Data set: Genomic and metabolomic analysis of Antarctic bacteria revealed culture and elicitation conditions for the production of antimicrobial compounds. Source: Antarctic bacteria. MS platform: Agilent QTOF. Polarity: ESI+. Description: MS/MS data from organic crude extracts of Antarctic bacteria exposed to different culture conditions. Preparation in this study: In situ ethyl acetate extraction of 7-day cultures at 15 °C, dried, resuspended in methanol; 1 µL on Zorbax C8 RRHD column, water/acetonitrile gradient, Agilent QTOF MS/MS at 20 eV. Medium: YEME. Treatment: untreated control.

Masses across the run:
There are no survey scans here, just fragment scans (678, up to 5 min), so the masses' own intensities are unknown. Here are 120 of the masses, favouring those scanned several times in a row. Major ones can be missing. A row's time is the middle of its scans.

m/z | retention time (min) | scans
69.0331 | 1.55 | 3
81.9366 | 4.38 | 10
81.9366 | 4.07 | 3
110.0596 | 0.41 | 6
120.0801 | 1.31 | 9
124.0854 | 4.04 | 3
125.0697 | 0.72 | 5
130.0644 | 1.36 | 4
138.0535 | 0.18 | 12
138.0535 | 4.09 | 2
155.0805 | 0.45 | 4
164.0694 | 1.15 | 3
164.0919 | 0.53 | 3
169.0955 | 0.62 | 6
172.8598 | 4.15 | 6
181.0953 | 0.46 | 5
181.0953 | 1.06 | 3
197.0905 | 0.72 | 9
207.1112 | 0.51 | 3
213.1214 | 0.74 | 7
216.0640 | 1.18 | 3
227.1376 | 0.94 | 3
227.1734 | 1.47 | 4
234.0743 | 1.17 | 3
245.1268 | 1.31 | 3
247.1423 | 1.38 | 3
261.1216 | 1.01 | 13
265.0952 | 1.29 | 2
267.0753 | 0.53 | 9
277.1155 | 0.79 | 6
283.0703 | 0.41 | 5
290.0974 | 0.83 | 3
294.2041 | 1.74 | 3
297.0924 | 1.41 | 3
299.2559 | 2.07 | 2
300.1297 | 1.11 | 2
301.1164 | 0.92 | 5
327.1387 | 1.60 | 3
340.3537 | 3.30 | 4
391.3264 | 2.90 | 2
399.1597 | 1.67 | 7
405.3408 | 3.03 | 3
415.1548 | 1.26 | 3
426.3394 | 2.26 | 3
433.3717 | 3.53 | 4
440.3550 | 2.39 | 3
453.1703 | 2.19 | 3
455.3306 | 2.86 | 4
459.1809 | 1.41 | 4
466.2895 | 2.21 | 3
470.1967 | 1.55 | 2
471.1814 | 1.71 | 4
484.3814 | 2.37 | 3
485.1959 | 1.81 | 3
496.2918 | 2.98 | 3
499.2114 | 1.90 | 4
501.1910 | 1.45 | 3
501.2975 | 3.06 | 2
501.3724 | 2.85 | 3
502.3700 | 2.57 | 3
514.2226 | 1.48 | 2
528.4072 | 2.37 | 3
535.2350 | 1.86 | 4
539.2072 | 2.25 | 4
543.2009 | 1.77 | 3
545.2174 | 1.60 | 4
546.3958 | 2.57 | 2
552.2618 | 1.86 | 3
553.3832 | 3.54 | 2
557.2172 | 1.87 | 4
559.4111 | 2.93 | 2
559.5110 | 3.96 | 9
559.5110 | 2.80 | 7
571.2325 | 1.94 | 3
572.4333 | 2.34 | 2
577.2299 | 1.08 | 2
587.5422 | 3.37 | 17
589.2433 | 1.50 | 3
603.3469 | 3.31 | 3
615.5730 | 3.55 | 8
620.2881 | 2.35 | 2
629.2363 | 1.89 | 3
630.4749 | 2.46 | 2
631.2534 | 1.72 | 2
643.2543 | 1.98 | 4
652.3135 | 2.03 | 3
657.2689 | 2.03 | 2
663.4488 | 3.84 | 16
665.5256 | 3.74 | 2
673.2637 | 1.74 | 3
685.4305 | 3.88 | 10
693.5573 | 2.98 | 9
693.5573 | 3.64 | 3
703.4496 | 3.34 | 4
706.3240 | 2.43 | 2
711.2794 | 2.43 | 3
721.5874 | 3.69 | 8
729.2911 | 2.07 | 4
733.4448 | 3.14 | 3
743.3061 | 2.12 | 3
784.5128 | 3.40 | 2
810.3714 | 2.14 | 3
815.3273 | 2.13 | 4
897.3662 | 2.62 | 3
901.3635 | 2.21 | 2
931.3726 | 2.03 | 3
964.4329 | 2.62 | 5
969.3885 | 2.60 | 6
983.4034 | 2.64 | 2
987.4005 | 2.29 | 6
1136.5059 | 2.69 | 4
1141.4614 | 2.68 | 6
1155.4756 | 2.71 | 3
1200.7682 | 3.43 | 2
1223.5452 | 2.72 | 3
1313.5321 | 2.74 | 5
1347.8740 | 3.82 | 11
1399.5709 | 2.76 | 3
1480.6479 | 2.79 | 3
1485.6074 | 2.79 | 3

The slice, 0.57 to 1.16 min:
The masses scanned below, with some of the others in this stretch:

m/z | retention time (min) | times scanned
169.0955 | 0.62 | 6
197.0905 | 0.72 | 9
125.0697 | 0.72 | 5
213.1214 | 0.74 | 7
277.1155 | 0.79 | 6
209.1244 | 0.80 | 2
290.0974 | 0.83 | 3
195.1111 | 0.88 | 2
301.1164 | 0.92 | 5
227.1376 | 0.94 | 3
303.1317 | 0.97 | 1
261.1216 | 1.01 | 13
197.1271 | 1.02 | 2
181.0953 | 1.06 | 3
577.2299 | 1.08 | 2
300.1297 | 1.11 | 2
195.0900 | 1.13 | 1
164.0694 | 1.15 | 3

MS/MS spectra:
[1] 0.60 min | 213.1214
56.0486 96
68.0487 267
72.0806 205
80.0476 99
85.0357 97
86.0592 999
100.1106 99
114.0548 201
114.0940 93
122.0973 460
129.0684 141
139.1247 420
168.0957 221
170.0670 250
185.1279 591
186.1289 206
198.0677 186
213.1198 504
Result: Neutral losses: CO to 185.1279. Fragments with one fitting formula: 114.0548 C5H8NO2+, 100.1106 C6H14N+, 86.0592 C4H8NO+, 72.0806 C4H10N+, 56.0486 C3H6N+. Candidate ion formulas, none certain: C10H17N2O3+, score 0.22.

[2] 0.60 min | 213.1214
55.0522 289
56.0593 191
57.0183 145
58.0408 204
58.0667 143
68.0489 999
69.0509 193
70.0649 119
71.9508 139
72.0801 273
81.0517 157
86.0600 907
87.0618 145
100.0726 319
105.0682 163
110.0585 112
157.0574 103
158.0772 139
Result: Likely formula C10H16N2O3 ([M+H]+, ion C10H17N2O3+). (p = 0.89). Class: Carboxylic acids and derivatives.
Assigned peaks:
- 68.0489 C4H6N+
- 70.0649 C4H8N+
- 72.0801 C4H10N+
- 86.0600 C4H8NO+
- 105.0682 C8H9+
- 110.0585 C6H8NO+
Structure candidates for C10H16N2O3 [M+H]+, most likely first:
- CC(C)C1NC(=O)C2CC(O)CN2C1=O, p=49%
- CC(C)C1NC(=O)C2C(O)CCN2C1=O, p=10%
- none of these, p=41%

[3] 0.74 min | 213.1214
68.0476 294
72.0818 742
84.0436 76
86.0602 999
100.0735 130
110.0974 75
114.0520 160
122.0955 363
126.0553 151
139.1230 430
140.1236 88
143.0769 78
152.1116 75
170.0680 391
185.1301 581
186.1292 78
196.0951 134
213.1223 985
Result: Likely formula C10H16N2O3 ([M+H]+, ion C10H17N2O3+). (p = 0.97). Class: Carboxylic acids and derivatives.
Assigned peaks:
- 68.0476 C4H6N+
- 72.0818 C4H10N+
- 84.0436 C4H6NO+
- 86.0602 C4H8NO+
- 110.0974 C7H12N+
- 122.0955 C8H12N+
- 126.0553 C6H8NO2+
- 139.1230 C8H15N2+
- 196.0951 C10H14NO3+
- 213.1223 C10H17N2O3+ (precursor)
Structure candidates for C10H16N2O3 [M+H]+, most likely first:
- CC(C)C1NC(=O)C2CC(O)CN2C1=O, p=48%
- CC(C)C1NC(=O)C2C(O)CCN2C1=O, p=6%
- none of these, p=46%

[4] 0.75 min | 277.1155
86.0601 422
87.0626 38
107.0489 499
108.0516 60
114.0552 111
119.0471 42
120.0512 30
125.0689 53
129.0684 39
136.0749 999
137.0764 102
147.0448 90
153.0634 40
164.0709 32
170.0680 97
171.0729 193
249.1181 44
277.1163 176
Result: Ion formula C14H17N2O4+; adduct and structure open. (p = 0.98). Class: Carboxylic acids and derivatives.
Assigned peaks:
- 86.0601 C4H8NO+
- 107.0489 C7H7O+
- 114.0552 C5H8NO2+
- 125.0689 C6H9N2O+
- 136.0749 C8H10NO+
- 147.0448 C9H7O2+
- 277.1163 C14H17N2O4+ (precursor)

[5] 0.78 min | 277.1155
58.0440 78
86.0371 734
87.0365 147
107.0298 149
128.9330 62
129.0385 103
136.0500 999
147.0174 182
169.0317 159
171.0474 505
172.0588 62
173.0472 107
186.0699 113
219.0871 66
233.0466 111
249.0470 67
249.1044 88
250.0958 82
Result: Tentatively cyclo(3-Hydroxy-Pro-Tyr), O=C1NC(Cc2ccc(O)cc2)C(=O)N2CC(O)CC12 or a related isomer (C14H16N2O4, [M+H]+). (p = 0.64). Class: Carboxylic acids and derivatives. A better scan would help confirm this.
Assigned peaks:
- 172.0588 C7H10NO4+

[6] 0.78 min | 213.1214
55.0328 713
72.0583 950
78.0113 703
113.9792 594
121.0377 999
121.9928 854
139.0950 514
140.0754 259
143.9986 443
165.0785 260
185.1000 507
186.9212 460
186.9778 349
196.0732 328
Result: Ion formula C10H17N2O3+; adduct and structure open. A better scan would help confirm this.

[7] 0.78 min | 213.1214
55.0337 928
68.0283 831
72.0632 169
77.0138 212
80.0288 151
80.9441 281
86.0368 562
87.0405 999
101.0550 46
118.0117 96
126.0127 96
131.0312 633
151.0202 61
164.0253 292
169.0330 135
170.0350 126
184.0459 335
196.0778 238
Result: Tentative composition C10H17N2O3+. A better scan would help confirm this. Some main peaks are unassigned, so the spectrum may be mixed.

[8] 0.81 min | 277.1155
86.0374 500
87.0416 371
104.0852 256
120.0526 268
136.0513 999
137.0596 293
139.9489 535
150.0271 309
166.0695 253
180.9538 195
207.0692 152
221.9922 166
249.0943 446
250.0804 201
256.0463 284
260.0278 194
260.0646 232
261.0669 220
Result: Tentative composition C14H17N2O4+. A better scan would help confirm this.

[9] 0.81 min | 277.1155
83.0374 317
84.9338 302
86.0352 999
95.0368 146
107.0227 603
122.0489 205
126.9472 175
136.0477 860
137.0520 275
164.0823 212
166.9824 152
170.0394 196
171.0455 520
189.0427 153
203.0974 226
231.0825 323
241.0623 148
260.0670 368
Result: Tentative composition C14H17N2O4+. A better scan would help confirm this.

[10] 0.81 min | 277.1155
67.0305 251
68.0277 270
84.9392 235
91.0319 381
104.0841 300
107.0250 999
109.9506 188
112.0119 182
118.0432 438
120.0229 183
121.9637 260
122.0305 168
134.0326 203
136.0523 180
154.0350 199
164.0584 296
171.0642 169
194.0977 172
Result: Tentative composition C14H17N2O4+. A better scan would help confirm this.

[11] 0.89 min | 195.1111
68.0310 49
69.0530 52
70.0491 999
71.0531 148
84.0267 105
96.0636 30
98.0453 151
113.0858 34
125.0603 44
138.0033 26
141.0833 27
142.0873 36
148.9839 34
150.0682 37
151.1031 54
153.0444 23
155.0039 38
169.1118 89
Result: Tentative composition C10H15N2O2+. A better scan would help confirm this.

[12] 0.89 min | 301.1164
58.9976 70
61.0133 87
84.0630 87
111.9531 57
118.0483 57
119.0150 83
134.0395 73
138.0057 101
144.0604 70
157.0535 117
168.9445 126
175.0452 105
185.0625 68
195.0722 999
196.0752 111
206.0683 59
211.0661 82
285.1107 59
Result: Tentative composition C16H17N2O4+. A better scan would help confirm this. Some main peaks are unassigned, so the spectrum may be mixed.

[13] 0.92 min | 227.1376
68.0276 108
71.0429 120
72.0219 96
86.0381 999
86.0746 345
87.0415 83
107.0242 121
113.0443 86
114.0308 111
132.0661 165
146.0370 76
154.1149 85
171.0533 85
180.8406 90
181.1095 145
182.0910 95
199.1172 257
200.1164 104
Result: Ion formula C11H19N2O3+; adduct and structure open. A better scan would help confirm this.

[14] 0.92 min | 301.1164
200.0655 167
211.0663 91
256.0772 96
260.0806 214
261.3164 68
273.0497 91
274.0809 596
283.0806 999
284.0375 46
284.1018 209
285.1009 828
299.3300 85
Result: Tentative composition C16H17N2O4+. A better scan would help confirm this. (p = 0.75)

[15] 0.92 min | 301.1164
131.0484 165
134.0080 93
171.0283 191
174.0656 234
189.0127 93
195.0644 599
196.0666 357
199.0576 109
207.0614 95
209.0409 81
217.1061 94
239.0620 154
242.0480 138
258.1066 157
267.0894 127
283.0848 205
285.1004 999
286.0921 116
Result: Tentative composition C16H17N2O4+. A better scan would help confirm this. (p = 0.75).
Assigned peaks:
- 131.0484 C9H7O+
- 195.0644 C10H11O4+

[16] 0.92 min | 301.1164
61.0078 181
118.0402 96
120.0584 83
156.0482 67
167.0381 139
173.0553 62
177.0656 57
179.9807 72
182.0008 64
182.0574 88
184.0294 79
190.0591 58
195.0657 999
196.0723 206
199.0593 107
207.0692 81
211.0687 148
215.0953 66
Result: Likely formula C16H16N2O4 ([M+H]+, ion C16H17N2O4+). A better scan would help confirm this. (p = 0.70).
Assigned peaks:
- 173.0553 C6H9N2O4+
- 177.0656 C9H9N2O2+
- 195.0657 C10H11O4+
- 211.0687 C9H11N2O4+
Structure candidates for C16H16N2O4 [M+H]+, most likely first:
- Pyridindolol K2, CC(=O)OCc1cc2c([nH]c3ccccc32)c(C(O)CO)n1, p=11%
- CC(=O)OCc1cc(C=C(C)C(=O)O)nn1-c1ccccc1, p=5%
- none of these, p=84%

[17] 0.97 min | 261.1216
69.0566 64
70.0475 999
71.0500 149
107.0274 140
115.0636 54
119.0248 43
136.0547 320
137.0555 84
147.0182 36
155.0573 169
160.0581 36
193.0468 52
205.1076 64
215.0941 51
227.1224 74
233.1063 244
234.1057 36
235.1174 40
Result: Ion formula C14H17N2O3+; adduct and structure open. A better scan would help confirm this.

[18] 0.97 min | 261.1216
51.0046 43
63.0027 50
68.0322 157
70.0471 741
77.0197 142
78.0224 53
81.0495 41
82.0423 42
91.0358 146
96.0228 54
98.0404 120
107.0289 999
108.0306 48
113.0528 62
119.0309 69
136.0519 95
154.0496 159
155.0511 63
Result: Ion formula C14H17N2O3+; adduct and structure open. A better scan would help confirm this. Some main peaks are unassigned, so the spectrum may be mixed.

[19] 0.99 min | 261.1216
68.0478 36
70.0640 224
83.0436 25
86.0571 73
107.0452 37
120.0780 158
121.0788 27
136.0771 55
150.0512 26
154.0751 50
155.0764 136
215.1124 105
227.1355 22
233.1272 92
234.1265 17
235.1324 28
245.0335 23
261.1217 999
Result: Ion formula C14H17N2O3+; adduct and structure open. A better scan would help confirm this.

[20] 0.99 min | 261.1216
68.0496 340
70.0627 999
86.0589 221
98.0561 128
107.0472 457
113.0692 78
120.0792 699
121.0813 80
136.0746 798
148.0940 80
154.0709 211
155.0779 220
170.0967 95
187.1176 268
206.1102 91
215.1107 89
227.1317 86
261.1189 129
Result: Ion formula C14H17N2O3+; adduct and structure open. (p = 0.99). Class: Carboxylic acids and derivatives.
Assigned peaks:
- 68.0496 C4H6N+
- 86.0589 C4H8NO+
- 107.0472 C7H7O+
- 113.0692 C5H9N2O+
- 120.0792 C8H10N+
- 136.0746 C8H10NO+
- 170.0967 C12H12N+

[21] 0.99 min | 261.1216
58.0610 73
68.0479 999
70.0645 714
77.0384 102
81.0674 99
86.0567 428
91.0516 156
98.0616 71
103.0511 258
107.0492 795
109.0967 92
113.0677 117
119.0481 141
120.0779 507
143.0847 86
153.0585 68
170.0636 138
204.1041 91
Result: Tentatively cyclo(tyrosyl-prolyl), O=C1NC(Cc2ccc(O)cc2)C(=O)N2CCCC12 or a related isomer (C14H16N2O3, [M+H]+). (p = 0.54). Class: Carboxylic acids and derivatives. A better scan would help confirm this.
Assigned peaks:
- 68.0479 C4H6N+
- 70.0645 C4H8N+
- 77.0384 C6H5+
- 103.0511 C3H7N2O2+
- 107.0492 C7H7O+
- 119.0481 C8H7O+
- 143.0847 C11H11+

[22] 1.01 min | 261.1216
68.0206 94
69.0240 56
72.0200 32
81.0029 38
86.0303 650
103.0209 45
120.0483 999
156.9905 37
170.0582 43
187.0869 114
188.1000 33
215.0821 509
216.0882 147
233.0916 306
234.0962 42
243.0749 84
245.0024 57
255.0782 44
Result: Ion formula C14H17N2O3+; adduct and structure open.

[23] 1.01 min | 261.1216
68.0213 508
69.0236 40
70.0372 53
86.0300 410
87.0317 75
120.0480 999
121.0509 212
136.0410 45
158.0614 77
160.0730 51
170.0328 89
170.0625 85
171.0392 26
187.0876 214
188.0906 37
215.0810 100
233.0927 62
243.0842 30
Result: Ion formula C14H17N2O3+; adduct and structure open. A better scan would help confirm this. Some main peaks are unassigned, so the spectrum may be mixed.

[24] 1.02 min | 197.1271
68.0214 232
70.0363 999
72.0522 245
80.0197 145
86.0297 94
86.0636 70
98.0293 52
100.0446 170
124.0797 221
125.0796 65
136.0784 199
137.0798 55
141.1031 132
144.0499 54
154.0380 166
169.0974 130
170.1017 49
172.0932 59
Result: Ion formula C10H17N2O2+; adduct and structure open. A better scan would help confirm this. Some main peaks are unassigned, so the spectrum may be mixed.

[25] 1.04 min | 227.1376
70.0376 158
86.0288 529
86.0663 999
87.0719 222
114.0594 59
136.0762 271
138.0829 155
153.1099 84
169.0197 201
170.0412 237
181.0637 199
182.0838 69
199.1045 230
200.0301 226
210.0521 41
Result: Tentative composition C11H19N2O3+. A better scan would help confirm this.

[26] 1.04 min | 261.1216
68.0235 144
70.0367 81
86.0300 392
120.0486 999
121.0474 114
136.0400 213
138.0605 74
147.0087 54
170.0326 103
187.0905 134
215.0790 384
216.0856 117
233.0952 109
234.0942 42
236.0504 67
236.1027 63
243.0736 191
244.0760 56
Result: Ion formula C14H17N2O3+; adduct and structure open.

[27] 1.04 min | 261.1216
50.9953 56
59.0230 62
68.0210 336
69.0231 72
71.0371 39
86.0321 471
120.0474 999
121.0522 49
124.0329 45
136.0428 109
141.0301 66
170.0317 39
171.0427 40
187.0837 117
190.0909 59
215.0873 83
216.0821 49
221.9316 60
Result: Ion formula C14H17N2O3+; adduct and structure open. A better scan would help confirm this. Some main peaks are unassigned, so the spectrum may be mixed.

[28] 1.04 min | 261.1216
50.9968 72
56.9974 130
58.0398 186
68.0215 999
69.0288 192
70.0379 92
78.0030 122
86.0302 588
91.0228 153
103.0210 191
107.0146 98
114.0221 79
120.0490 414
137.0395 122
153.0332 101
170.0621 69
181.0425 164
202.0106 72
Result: Ion formula C14H17N2O3+; adduct and structure open. A better scan would help confirm this. Some main peaks are unassigned, so the spectrum may be mixed.

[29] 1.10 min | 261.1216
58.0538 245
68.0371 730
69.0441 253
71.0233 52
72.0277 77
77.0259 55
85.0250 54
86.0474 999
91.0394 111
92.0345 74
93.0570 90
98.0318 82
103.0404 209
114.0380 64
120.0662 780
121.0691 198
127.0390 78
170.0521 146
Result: Tentative composition C14H17N2O3+. A better scan would help confirm this. (p = 0.80).
Assigned peaks:
- 69.0441 C3H5N2+
- 71.0233 C2H3N2O+
- 91.0394 C3H7O3+
- 92.0345 C2H6NO3+
- 120.0662 C4H10NO3+
- 127.0390 C6H7O3+
Structure candidates for C14H16N2O3 [M+H]+, most likely first:
- O=C1NC(Cc2ccccc2)C(=O)N2CCC(O)C12, p=10%
- cyclo(Phe-4-Hyp), O=C1C(Cc2ccccc2)N=C(O)C2CC(O)CN12, p=4%
- cyclo(-L-Phe-D-6-Hyp), O=C1C(Cc2ccccc2)N=C(O)C2(O)CCCN12, p=3%
- none of these, p=83%

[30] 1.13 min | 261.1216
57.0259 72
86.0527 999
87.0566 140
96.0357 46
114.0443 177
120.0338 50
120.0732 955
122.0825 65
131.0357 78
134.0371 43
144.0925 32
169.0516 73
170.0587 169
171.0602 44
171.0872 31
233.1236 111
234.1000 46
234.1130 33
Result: Ion formula C14H17N2O3+; adduct and structure open. A better scan would help confirm this. Some main peaks are unassigned, so the spectrum may be mixed.

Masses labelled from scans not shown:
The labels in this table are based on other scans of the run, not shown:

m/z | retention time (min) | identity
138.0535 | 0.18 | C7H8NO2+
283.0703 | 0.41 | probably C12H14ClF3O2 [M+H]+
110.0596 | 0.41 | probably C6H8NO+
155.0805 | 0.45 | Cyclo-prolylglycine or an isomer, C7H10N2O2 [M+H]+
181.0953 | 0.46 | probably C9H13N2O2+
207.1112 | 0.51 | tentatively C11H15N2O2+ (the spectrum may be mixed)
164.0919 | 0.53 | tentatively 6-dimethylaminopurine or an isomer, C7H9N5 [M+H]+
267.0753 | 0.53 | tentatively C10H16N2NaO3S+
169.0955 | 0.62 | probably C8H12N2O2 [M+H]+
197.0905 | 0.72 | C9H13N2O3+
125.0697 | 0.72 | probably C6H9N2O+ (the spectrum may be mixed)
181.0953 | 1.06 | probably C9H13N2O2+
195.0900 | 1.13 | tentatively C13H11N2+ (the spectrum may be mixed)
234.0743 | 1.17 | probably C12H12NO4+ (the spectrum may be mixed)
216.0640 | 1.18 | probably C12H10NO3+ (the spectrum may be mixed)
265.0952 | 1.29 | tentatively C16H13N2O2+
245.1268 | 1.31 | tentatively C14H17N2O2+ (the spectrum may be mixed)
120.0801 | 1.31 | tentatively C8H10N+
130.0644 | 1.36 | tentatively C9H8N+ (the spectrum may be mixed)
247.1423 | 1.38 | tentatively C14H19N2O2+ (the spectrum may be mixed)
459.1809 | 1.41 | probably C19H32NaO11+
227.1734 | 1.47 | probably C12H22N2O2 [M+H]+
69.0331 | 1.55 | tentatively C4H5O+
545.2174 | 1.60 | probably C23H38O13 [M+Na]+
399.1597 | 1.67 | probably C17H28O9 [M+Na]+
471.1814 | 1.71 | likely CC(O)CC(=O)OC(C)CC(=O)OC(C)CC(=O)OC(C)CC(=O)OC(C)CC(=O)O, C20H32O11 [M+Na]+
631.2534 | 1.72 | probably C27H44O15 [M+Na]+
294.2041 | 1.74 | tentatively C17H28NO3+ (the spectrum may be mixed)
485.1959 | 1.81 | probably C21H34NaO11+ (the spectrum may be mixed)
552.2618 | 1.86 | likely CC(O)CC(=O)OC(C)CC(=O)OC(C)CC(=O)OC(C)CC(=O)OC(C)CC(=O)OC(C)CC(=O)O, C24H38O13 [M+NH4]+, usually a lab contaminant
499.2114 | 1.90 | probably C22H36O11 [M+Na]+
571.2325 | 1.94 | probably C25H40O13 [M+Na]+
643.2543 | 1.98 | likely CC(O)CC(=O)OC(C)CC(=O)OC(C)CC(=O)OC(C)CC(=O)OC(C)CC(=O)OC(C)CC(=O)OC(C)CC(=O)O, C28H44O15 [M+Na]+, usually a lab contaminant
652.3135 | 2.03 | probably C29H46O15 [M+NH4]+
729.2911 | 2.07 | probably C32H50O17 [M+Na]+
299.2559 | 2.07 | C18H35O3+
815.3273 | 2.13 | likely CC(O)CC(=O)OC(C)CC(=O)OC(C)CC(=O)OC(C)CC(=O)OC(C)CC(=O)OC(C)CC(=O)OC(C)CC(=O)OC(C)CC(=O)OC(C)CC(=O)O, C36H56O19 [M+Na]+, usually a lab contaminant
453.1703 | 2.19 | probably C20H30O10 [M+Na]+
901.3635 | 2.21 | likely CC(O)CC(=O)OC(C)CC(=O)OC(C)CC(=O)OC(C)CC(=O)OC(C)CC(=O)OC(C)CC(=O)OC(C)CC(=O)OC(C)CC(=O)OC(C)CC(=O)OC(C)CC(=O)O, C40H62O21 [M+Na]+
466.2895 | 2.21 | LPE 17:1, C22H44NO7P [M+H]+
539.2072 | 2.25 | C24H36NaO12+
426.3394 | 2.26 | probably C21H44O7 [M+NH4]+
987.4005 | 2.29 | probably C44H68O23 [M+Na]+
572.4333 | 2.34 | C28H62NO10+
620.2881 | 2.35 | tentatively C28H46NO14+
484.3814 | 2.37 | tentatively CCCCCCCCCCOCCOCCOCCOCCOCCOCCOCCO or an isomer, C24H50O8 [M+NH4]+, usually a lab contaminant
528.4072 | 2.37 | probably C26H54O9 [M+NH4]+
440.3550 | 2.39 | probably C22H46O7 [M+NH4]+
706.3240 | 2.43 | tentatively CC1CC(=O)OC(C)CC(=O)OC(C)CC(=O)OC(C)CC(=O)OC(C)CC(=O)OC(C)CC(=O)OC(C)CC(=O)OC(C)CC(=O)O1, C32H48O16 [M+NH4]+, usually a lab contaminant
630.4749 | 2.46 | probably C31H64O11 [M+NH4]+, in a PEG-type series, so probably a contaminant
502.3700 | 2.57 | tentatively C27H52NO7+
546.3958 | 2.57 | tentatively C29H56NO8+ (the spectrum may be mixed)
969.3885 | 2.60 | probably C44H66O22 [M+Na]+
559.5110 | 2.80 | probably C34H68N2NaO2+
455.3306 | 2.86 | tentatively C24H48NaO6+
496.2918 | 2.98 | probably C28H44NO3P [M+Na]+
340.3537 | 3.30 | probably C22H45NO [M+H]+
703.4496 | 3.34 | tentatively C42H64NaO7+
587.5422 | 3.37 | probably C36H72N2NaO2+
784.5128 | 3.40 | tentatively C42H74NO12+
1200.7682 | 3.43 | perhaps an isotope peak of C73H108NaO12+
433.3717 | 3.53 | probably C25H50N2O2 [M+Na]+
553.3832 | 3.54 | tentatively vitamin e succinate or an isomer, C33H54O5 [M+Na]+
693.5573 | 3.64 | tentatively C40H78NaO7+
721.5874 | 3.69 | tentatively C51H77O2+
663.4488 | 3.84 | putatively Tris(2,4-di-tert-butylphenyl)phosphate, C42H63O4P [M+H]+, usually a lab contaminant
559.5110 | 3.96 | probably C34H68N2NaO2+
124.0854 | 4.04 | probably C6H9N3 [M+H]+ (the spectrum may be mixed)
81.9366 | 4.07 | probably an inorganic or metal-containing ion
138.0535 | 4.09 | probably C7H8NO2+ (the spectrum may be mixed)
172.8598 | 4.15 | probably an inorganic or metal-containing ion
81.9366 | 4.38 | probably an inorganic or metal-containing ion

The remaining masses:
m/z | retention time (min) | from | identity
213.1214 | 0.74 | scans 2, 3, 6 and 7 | probably C10H16N2O3 [M+H]+
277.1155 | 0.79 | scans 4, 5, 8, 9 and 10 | tentatively cyclo(3-Hydroxy-Pro-Tyr) or an isomer, C14H16N2O4 [M+H]+
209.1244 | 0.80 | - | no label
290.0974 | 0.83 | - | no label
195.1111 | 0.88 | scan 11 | tentatively C10H15N2O2+
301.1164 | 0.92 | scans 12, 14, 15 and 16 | probably C16H16N2O4 [M+H]+
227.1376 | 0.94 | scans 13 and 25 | probably C11H19N2O3+
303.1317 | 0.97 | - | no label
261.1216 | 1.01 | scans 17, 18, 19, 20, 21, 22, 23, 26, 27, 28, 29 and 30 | tentatively cyclo(tyrosyl-prolyl) or an isomer, C14H16N2O3 [M+H]+
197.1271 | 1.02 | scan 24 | probably C10H17N2O2+ (the spectrum may be mixed)
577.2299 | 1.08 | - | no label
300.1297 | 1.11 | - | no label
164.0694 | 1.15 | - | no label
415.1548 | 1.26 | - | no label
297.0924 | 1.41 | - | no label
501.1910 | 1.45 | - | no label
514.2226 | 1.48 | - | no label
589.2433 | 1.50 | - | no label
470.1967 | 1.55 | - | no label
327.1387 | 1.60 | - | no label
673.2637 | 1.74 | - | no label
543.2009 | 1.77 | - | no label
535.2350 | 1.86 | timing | probably [M+H]+ of the molecule that gives 552.2618 (C24H38O13), usually a lab contaminant
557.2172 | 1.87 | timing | probably [M+Na]+ of the molecule that gives 552.2618 (C24H38O13), usually a lab contaminant
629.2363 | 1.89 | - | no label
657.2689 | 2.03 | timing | probably [M+Na]+ of the molecule that gives 652.3135 (C29H46O15)
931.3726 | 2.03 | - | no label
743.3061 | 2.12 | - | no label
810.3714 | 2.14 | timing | probably [M+NH4]+ of the molecule that gives 815.3273 (C36H56O19), usually a lab contaminant
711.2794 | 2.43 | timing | probably [M+Na]+ of the molecule that gives 706.3240 (C32H48O16), usually a lab contaminant
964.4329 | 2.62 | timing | probably [M+NH4]+ of the molecule that gives 969.3885 (C44H66O22)
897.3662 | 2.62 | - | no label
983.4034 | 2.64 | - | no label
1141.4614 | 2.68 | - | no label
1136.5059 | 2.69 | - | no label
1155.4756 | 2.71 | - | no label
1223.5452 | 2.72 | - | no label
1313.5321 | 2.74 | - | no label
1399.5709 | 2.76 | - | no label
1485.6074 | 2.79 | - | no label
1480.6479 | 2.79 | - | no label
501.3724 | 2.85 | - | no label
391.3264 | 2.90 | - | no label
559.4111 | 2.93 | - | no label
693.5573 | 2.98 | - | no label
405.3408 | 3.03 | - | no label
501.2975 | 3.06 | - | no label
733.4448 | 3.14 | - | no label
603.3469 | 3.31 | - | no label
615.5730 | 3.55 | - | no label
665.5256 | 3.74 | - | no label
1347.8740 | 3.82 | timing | probably [2M+Na]+ of the molecule that gives 663.4488 (putatively Tris(2,4-di-tert-butylphenyl)phosphate), usually a lab contaminant
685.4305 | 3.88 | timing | probably [M+Na]+ of the molecule that gives 663.4488 (putatively Tris(2,4-di-tert-butylphenyl)phosphate), usually a lab contaminant

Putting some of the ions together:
- At 1.86 min, 3 masses probably come from one molecule, likely CC(O)CC(=O)OC(C)CC(=O)OC(C)CC(=O)OC(C)CC(=O)OC(C)CC(=O)OC(C)CC(=O)O (C24H38O13), usually a lab contaminant: 552.2618 [M+NH4]+, 535.2350 [M+H]+ and 557.2172 [M+Na]+.
- At 2.03 min, 2 masses probably come from one molecule, C29H46O15: 652.3135 [M+NH4]+ and 657.2689 [M+Na]+.
- At 2.13 min, 2 masses probably come from one molecule, likely CC(O)CC(=O)OC(C)CC(=O)OC(C)CC(=O)OC(C)CC(=O)OC(C)CC(=O)OC(C)CC(=O)OC(C)CC(=O)OC(C)CC(=O)OC(C)CC(=O)O (C36H56O19), usually a lab contaminant: 815.3273 [M+Na]+ and 810.3714 [M+NH4]+.
- At 2.43 min, 2 masses probably come from one molecule, tentatively CC1CC(=O)OC(C)CC(=O)OC(C)CC(=O)OC(C)CC(=O)OC(C)CC(=O)OC(C)CC(=O)OC(C)CC(=O)OC(C)CC(=O)O1 (C32H48O16), usually a lab contaminant: 706.3240 [M+NH4]+ and 711.2794 [M+Na]+.
- At 2.60 min, 2 masses probably come from one molecule, C44H66O22: 969.3885 [M+Na]+ and 964.4329 [M+NH4]+.
- At 3.84 min, 3 masses probably come from one molecule, putatively Tris(2,4-di-tert-butylphenyl)phosphate (C42H63O4P), usually a lab contaminant: 663.4488 [M+H]+, 685.4305 [M+Na]+ and 1347.8740 [2M+Na]+.